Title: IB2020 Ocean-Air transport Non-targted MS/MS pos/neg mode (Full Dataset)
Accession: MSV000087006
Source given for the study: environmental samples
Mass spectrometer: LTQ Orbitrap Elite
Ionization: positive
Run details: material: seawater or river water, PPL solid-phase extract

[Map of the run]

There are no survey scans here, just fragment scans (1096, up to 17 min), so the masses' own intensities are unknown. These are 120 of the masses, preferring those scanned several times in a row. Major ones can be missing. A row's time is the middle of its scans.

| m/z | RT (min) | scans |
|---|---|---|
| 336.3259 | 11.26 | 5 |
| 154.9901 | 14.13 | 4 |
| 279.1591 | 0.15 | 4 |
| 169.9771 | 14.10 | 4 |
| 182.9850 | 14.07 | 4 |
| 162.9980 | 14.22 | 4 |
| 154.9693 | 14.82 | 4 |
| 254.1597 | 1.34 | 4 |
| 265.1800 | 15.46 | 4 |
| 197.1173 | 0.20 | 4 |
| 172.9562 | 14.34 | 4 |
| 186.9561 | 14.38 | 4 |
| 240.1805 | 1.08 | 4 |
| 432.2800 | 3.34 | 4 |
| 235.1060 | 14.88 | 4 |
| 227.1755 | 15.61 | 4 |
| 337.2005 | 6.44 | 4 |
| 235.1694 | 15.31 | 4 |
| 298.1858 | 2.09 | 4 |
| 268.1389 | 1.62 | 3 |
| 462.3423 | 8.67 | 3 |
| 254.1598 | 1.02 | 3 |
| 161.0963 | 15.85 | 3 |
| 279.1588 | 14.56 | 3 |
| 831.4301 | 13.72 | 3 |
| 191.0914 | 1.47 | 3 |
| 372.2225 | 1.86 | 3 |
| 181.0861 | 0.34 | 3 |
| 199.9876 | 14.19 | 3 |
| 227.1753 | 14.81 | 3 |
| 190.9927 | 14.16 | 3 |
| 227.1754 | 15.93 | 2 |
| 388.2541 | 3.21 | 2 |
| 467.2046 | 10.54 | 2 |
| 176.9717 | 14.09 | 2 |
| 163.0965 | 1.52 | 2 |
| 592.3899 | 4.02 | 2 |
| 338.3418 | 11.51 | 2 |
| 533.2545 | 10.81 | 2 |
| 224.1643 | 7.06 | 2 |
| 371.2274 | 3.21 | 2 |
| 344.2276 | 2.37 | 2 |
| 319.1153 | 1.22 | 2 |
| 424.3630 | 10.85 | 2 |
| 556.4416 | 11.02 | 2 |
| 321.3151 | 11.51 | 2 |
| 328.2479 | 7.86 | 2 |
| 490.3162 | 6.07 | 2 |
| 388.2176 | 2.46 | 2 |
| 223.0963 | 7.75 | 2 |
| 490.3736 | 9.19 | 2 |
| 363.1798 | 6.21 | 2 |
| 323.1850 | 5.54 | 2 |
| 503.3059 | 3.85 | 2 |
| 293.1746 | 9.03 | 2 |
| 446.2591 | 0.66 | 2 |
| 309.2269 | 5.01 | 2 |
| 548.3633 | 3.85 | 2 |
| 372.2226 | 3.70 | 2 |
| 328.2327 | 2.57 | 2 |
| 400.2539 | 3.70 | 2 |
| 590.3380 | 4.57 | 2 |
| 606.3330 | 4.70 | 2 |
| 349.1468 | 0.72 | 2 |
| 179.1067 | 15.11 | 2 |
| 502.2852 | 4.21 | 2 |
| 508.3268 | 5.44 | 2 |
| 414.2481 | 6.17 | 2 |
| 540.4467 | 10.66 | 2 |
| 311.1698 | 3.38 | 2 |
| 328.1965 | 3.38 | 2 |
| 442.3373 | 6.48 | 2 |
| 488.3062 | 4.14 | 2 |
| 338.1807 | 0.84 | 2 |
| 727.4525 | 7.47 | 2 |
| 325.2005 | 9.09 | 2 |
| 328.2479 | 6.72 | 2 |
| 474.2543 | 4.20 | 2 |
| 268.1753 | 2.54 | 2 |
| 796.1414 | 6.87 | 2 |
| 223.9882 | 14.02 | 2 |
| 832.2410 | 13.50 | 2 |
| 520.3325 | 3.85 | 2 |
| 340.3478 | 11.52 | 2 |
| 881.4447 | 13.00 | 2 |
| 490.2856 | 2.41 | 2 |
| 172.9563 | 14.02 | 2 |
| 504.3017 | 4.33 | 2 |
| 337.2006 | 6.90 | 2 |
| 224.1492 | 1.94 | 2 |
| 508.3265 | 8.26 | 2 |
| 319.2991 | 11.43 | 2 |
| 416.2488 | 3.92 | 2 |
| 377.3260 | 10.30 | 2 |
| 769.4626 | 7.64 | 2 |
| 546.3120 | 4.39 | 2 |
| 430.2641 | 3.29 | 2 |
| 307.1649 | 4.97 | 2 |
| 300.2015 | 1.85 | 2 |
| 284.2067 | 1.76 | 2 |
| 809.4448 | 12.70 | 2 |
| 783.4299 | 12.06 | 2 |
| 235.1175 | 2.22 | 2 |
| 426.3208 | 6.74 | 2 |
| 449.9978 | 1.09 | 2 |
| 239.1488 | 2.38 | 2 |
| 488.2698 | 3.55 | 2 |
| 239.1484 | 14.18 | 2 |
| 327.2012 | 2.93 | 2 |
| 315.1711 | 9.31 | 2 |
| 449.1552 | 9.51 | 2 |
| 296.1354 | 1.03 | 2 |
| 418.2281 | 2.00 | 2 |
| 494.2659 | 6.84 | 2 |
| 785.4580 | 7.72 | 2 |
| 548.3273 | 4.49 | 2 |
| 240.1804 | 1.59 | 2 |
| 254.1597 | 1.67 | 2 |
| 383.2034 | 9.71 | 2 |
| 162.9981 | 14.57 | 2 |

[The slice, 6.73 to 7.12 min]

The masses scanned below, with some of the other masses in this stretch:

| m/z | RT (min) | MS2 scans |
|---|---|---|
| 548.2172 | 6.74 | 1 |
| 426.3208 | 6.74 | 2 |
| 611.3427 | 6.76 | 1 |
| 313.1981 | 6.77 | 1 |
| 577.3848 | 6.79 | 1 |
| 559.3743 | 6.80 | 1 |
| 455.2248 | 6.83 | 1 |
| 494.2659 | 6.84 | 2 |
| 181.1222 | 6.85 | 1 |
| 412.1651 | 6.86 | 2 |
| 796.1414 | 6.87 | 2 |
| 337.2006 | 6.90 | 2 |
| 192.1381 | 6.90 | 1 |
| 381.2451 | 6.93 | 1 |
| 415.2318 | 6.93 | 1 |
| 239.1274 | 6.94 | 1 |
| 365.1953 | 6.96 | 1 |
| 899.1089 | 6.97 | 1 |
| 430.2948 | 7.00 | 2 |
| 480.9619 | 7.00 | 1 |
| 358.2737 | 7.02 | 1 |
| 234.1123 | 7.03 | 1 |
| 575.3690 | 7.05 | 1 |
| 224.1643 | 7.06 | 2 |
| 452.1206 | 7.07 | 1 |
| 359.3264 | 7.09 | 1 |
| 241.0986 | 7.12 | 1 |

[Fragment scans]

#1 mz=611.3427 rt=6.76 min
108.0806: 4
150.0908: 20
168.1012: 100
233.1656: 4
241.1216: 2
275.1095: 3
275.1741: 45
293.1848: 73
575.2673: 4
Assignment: Ion C33H47N4O7+, likely [M+H]+ of C33H46N4O7; structure open. Class: Tetrapyrroles and derivatives. This scan alone may not settle the call.
Peak formulas, by exact mass:
  293.1848 C16H25N2O3+
  275.1741 C16H23N2O2+
  168.1012 C9H14NO2+
  150.0908 C9H12NO+

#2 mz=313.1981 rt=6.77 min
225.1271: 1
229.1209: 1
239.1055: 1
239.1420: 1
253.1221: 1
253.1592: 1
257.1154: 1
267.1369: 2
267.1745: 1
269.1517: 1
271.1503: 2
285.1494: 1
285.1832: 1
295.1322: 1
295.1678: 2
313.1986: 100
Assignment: The ion is C15H30NaO5+. Another ion of the same compound would help confirm this.

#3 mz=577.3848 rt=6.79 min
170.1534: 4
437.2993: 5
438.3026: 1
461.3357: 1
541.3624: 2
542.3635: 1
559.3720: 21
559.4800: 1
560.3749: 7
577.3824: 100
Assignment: Ion formula probably C32H53N2O7+.
Peak formulas, by exact mass:
  577.3824 precursor
  559.3720 C32H51N2O6+ (H2O lost)
  541.3624 C32H49N2O5+ (2 H2O lost)
  461.3357 C27H45N2O4+
  437.2993 C24H41N2O5+
  170.1534 C10H20NO+

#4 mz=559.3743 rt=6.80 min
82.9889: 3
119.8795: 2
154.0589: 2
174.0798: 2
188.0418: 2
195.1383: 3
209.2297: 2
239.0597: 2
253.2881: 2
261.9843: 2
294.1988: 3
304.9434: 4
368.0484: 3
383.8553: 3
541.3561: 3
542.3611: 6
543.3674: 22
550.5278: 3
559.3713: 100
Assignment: Ion formula probably C32H51N2O6+. This scan alone may not settle the call.

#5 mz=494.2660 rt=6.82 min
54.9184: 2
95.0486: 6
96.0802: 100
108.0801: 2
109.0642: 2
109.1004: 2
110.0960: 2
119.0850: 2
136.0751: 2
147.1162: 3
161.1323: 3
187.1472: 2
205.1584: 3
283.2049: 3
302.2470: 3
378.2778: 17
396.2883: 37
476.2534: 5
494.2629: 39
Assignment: Tentative formulas, best first: C26H41NO6P+ 0.88. Top candidate: [M+H]+ of C26H40NO6P. If C26H41NO6P+: peaks explained: 476.2534 C26H39NO5P+, 396.2883 C26H38NO2+, 96.0802 C6H10N+, 95.0486 C6H7O+. Losses from the precursor: H3PO4 to 396.2883.

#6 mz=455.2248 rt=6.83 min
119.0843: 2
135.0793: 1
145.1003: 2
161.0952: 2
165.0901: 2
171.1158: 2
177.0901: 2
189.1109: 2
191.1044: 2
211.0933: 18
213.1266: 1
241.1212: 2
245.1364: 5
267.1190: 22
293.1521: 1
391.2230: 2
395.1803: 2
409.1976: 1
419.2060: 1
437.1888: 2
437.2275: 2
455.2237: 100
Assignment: Ion formula probably C21H36NaO9+.
Peak formulas, by exact mass:
  455.2237 precursor
  267.1190 C12H20NaO5+
  245.1364 C12H21O5+
  241.1212 C16H17O2+
  213.1266 C15H17O+
  211.0933 C9H16NaO4+
  189.1109 C9H17O4+
  177.0901 C11H13O2+
  171.1158 C13H15+
  165.0901 C10H13O2+
  161.0952 C11H13O+
  145.1003 C11H13+
  135.0793 C9H11O+
  119.0843 C9H11+

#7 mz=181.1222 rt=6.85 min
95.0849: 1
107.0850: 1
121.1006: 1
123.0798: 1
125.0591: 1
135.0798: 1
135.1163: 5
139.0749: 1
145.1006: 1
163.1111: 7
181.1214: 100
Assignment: C11H16O2, seen as [M+H]+. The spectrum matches Dihydroactinidiolide, CC1(C)CCCC2(C)OC(=O)C=C12 (MSI level 2).
Peak formulas, by exact mass:
  181.1214 precursor
  163.1111 C11H15O+ (H2O lost)
  145.1006 C11H13+ (2 H2O lost)
  139.0749 C8H11O2+ (C3H6 lost)
  135.1163 C10H15+ (CH2O2 lost)
  125.0591 C7H9O2+ (C4H8 lost)
  123.0798 C8H11O+ (C3H6O lost)
  121.1006 C9H13+ (C2H4O2 lost)
  107.0850 C8H11+ (C3H6O2 lost)
  95.0849 C7H11+ (C4H6O2 lost)

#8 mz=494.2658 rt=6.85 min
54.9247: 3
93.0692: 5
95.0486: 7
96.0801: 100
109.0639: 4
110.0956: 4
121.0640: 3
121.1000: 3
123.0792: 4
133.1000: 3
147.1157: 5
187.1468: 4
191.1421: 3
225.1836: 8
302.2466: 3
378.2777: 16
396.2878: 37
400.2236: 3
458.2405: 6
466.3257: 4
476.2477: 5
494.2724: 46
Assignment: Losses from the precursor: H3PO4 to 396.2878. Small ions: 96.0801 C6H10N+, 95.0486 C6H7O+.

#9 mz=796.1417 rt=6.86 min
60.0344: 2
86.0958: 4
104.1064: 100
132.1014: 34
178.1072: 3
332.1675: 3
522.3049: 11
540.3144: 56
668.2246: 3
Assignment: Small ions: 132.1014 C6H14NO2+, 104.1064 C5H14NO+.

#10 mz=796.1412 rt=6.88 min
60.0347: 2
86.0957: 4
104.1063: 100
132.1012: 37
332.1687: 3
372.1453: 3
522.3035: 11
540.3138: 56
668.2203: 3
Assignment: Small ions: 132.1012 C6H14NO2+, 104.1063 C5H14NO+.

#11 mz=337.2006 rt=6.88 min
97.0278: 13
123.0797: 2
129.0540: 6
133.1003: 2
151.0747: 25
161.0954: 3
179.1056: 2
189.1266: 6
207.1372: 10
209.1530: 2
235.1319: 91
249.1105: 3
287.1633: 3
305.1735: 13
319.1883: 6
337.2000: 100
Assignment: The ion is C19H29O5+.
Peak formulas, by exact mass:
  337.2000 precursor
  319.1883 C19H27O4+ (H2O lost)
  305.1735 C18H25O4+ (CH4O lost)
  235.1319 C14H19O3+
  207.1372 C13H19O2+
  189.1266 C13H17O+
  151.0747 C9H11O2+
  129.0540 C6H9O3+
  97.0278 C5H5O2+

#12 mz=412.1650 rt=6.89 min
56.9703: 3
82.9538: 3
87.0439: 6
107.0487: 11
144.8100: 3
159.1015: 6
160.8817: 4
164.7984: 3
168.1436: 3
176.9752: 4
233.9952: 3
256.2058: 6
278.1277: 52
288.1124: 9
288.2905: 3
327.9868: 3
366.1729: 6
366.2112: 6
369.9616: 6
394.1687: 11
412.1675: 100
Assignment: Small ions: 107.0487 C7H7O+, 87.0439 C4H7O2+.

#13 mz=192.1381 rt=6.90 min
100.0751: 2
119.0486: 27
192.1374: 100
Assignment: The ion is C12H18NO+.
Peak formulas, by exact mass:
  192.1374 precursor
  119.0486 C8H7O+ (C4H11N lost)
  100.0751 C5H10NO+ (C7H8 lost)

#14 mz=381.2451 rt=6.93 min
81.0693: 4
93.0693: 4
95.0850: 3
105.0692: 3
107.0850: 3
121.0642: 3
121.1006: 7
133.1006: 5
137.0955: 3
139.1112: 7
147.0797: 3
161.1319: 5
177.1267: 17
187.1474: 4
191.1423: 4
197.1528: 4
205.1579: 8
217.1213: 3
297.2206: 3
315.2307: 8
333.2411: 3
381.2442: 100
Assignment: Tentative formulas, best first: C22H37O3S+ 0.63. If C22H37O3S+: peaks explained: 333.2411 C21H33O3+, 315.2307 C21H31O2+, 297.2206 C21H29O+, 217.1213 C14H17O2+, 205.1579 C14H21O+, 197.1528 C12H21O2+, 191.1423 C13H19O+, 187.1474 C14H19+, 177.1267 C12H17O+, 161.1319 C12H17+, 147.0797 C10H11O+, 139.1112 C9H15O+, 137.0955 C9H13O+, 133.1006 C10H13+, 121.1006 C9H13+, 121.0642 C8H9O+, 107.0850 C8H11+, 105.0692 C8H9+, 95.0850 C7H11+, 93.0693 C7H9+, 81.0693 C6H9+. Losses from the precursor: CH4S to 333.2411.

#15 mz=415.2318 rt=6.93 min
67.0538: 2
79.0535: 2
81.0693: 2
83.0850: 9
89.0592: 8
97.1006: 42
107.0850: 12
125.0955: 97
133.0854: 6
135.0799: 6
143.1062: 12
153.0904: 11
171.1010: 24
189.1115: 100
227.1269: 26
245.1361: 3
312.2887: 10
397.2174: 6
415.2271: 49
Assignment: The ion is C21H35O8+.
Peak formulas, by exact mass:
  415.2271 precursor
  227.1269 C12H19O4+
  189.1115 C9H17O4+
  171.1010 C9H15O3+
  153.0904 C9H13O2+
  143.1062 C8H15O2+
  135.0799 C9H11O+
  133.0854 C6H13O3+
  125.0955 C8H13O+
  107.0850 C8H11+
  97.1006 C7H13+
  89.0592 C4H9O2+
  83.0850 C6H11+

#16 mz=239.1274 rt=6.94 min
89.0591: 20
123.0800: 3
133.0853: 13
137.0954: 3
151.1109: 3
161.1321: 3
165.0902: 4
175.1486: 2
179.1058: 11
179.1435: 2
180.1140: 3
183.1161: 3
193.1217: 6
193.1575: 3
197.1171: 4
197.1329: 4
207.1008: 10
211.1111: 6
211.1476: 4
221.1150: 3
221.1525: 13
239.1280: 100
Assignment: Ion C13H19O4+, likely [M+H]+ of C13H18O4; structure open.
Peak formulas, by exact mass:
  239.1280 precursor
  207.1008 C12H15O3+ (CH4O lost)
  197.1171 C11H17O3+ (C2H2O lost)
  193.1217 C12H17O2+ (CH2O2 lost)
  180.1140 C11H16O2+•
  179.1058 C11H15O2+ (C2H4O2 lost)
  165.0902 C10H13O2+ (C3H6O2 lost)
  161.1321 C12H17+ (CH2O4 lost)
  151.1109 C10H15O+ (C3H4O3 lost)
  137.0954 C9H13O+
  133.0853 C6H13O3+
  123.0800 C8H11O+
  89.0591 C4H9O2+

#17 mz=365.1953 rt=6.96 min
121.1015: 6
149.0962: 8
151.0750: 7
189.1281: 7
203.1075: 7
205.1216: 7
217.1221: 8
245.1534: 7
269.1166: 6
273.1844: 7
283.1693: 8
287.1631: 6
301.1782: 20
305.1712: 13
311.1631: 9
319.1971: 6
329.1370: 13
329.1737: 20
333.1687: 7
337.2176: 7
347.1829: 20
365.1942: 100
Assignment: The ion is C20H29O6+.
Peak formulas, by exact mass:
  365.1942 precursor
  347.1829 C20H27O5+ (H2O lost)
  333.1687 C19H25O5+ (CH4O lost)
  329.1737 C20H25O4+ (2 H2O lost)
  311.1631 C20H23O3+ (3 H2O lost)
  301.1782 C19H25O3+ (CH2O2 + H2O lost)
  287.1631 C18H23O3+ (C2H6O3 lost)
  273.1844 C18H25O2+ (C2H4O4 lost)
  269.1166 C17H17O3+
  245.1534 C16H21O2+
  217.1221 C14H17O2+
  205.1216 C13H17O2+
  151.0750 C9H11O2+
  149.0962 C10H13O+
  121.1015 C9H13+

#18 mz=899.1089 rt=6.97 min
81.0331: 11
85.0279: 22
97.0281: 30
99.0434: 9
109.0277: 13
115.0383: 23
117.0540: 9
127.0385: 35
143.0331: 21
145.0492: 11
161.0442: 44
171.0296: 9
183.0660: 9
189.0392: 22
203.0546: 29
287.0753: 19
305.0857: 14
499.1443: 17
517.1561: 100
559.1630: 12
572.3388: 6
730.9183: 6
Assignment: Small ions: 145.0492 C6H9O4+, 143.0331 C6H7O4+, 127.0385 C6H7O3+, 117.0540 C5H9O3+, 115.0383 C5H7O3+, 109.0277 C6H5O2+, 99.0434 C5H7O2+, 97.0281 C5H5O2+, 85.0279 C4H5O2+, 81.0331 C5H5O+.

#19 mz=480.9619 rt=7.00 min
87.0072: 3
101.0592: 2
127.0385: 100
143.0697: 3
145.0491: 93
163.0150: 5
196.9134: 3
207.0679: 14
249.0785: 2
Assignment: Small ions: 145.0491 C6H9O4+, 127.0385 C6H7O3+.

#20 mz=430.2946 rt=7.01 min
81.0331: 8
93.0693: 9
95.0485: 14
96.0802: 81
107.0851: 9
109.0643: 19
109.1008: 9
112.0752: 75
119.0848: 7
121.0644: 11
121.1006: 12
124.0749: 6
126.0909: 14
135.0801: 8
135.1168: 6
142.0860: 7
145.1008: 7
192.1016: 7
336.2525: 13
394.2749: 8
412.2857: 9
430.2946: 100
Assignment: The ion is C26H40NO4+.
Peak formulas, by exact mass:
  430.2946 precursor
  336.2525 C20H34NO3+ (C6H6O lost)
  192.1016 C11H14NO2+
  145.1008 C11H13+
  142.0860 C7H12NO2+
  135.1168 C10H15+
  135.0801 C9H11O+
  126.0909 C7H12NO+
  124.0749 C7H10NO+
  121.1006 C9H13+
  121.0644 C8H9O+
  119.0848 C9H11+
  112.0752 C6H10NO+
  109.1008 C8H13+
  109.0643 C7H9O+
  107.0851 C8H11+
  96.0802 C6H10N+
  95.0485 C6H7O+
  93.0693 C7H9+
  81.0331 C5H5O+

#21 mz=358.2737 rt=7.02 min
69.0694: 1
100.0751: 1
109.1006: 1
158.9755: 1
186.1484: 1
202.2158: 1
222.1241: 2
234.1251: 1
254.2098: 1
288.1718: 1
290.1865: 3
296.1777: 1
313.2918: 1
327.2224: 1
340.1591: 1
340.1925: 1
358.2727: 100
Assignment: Ion formula probably C23H36NO2+. This scan alone may not settle the call.

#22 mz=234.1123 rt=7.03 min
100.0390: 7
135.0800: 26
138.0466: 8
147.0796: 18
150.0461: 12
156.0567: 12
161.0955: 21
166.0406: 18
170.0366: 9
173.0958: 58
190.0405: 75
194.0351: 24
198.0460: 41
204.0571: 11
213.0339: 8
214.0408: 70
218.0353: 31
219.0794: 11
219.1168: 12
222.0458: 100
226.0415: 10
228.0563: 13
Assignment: The ion is C13H16NO3+. This scan alone may not settle the call.

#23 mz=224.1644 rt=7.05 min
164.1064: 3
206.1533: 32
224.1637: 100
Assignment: Ion C13H22NO2+, likely [M+H]+ of C13H21NO2; structure open.
Peak formulas, by exact mass:
  224.1637 precursor
  206.1533 C13H20NO+ (H2O lost)
  164.1064 C10H14NO+ (C3H8O lost)

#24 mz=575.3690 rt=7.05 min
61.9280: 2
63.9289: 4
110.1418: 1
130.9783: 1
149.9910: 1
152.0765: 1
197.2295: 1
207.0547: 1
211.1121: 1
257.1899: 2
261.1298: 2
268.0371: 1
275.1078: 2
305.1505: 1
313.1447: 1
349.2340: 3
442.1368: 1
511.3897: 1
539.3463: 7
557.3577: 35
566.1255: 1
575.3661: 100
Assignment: Ion formula probably C32H51N2O7+. This scan alone may not settle the call.

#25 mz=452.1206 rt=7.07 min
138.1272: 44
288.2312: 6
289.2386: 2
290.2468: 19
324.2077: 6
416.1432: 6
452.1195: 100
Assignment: Losses from the precursor: HCl to 416.1432. Small ions: 138.1272 C9H16N+.

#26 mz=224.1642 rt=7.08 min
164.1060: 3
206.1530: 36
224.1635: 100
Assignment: Ion C13H22NO2+, likely [M+H]+ of C13H21NO2; structure open.
Peak formulas, by exact mass:
  224.1635 precursor
  206.1530 C13H20NO+ (H2O lost)
  164.1060 C10H14NO+ (C3H8O lost)

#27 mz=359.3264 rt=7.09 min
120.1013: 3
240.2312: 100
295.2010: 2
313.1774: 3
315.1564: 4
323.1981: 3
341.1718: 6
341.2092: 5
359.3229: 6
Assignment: Tentative formulas, best first: C20H43N2O3+ 0.14.

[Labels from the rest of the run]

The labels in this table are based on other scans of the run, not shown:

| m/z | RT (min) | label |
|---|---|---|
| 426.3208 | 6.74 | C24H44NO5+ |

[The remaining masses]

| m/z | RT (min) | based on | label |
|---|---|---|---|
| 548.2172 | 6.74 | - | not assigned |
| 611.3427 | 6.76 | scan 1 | probably C33H46N4O7 [M+H]+ |
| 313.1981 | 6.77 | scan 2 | probably C15H30NaO5+ |
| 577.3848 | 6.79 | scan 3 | tentatively C32H53N2O7+ |
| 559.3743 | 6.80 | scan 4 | tentatively C32H51N2O6+ |
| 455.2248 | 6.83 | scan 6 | tentatively C21H36NaO9+ |
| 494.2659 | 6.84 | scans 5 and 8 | not assigned |
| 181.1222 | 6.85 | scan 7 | putatively Dihydroactinidiolide, C11H16O2 [M+H]+ |
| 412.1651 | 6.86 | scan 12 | not assigned |
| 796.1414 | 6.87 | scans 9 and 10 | not assigned |
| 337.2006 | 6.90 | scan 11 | C19H29O5+ |
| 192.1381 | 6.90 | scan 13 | C12H18NO+ |
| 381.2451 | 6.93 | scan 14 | not assigned |
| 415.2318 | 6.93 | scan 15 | C21H35O8+ |
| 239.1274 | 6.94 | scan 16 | probably C13H18O4 [M+H]+ |
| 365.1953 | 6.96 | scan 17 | C20H29O6+ |
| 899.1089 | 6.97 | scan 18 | not assigned |
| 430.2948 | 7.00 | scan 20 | C26H40NO4+ |
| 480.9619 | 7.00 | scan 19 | not assigned |
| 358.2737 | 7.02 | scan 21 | tentatively C23H36NO2+ |
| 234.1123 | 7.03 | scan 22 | probably C13H16NO3+ |
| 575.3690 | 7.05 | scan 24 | tentatively C32H51N2O7+ |
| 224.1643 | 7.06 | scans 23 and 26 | probably C13H21NO2 [M+H]+ |
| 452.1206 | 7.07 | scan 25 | not assigned |
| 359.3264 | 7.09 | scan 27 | not assigned |
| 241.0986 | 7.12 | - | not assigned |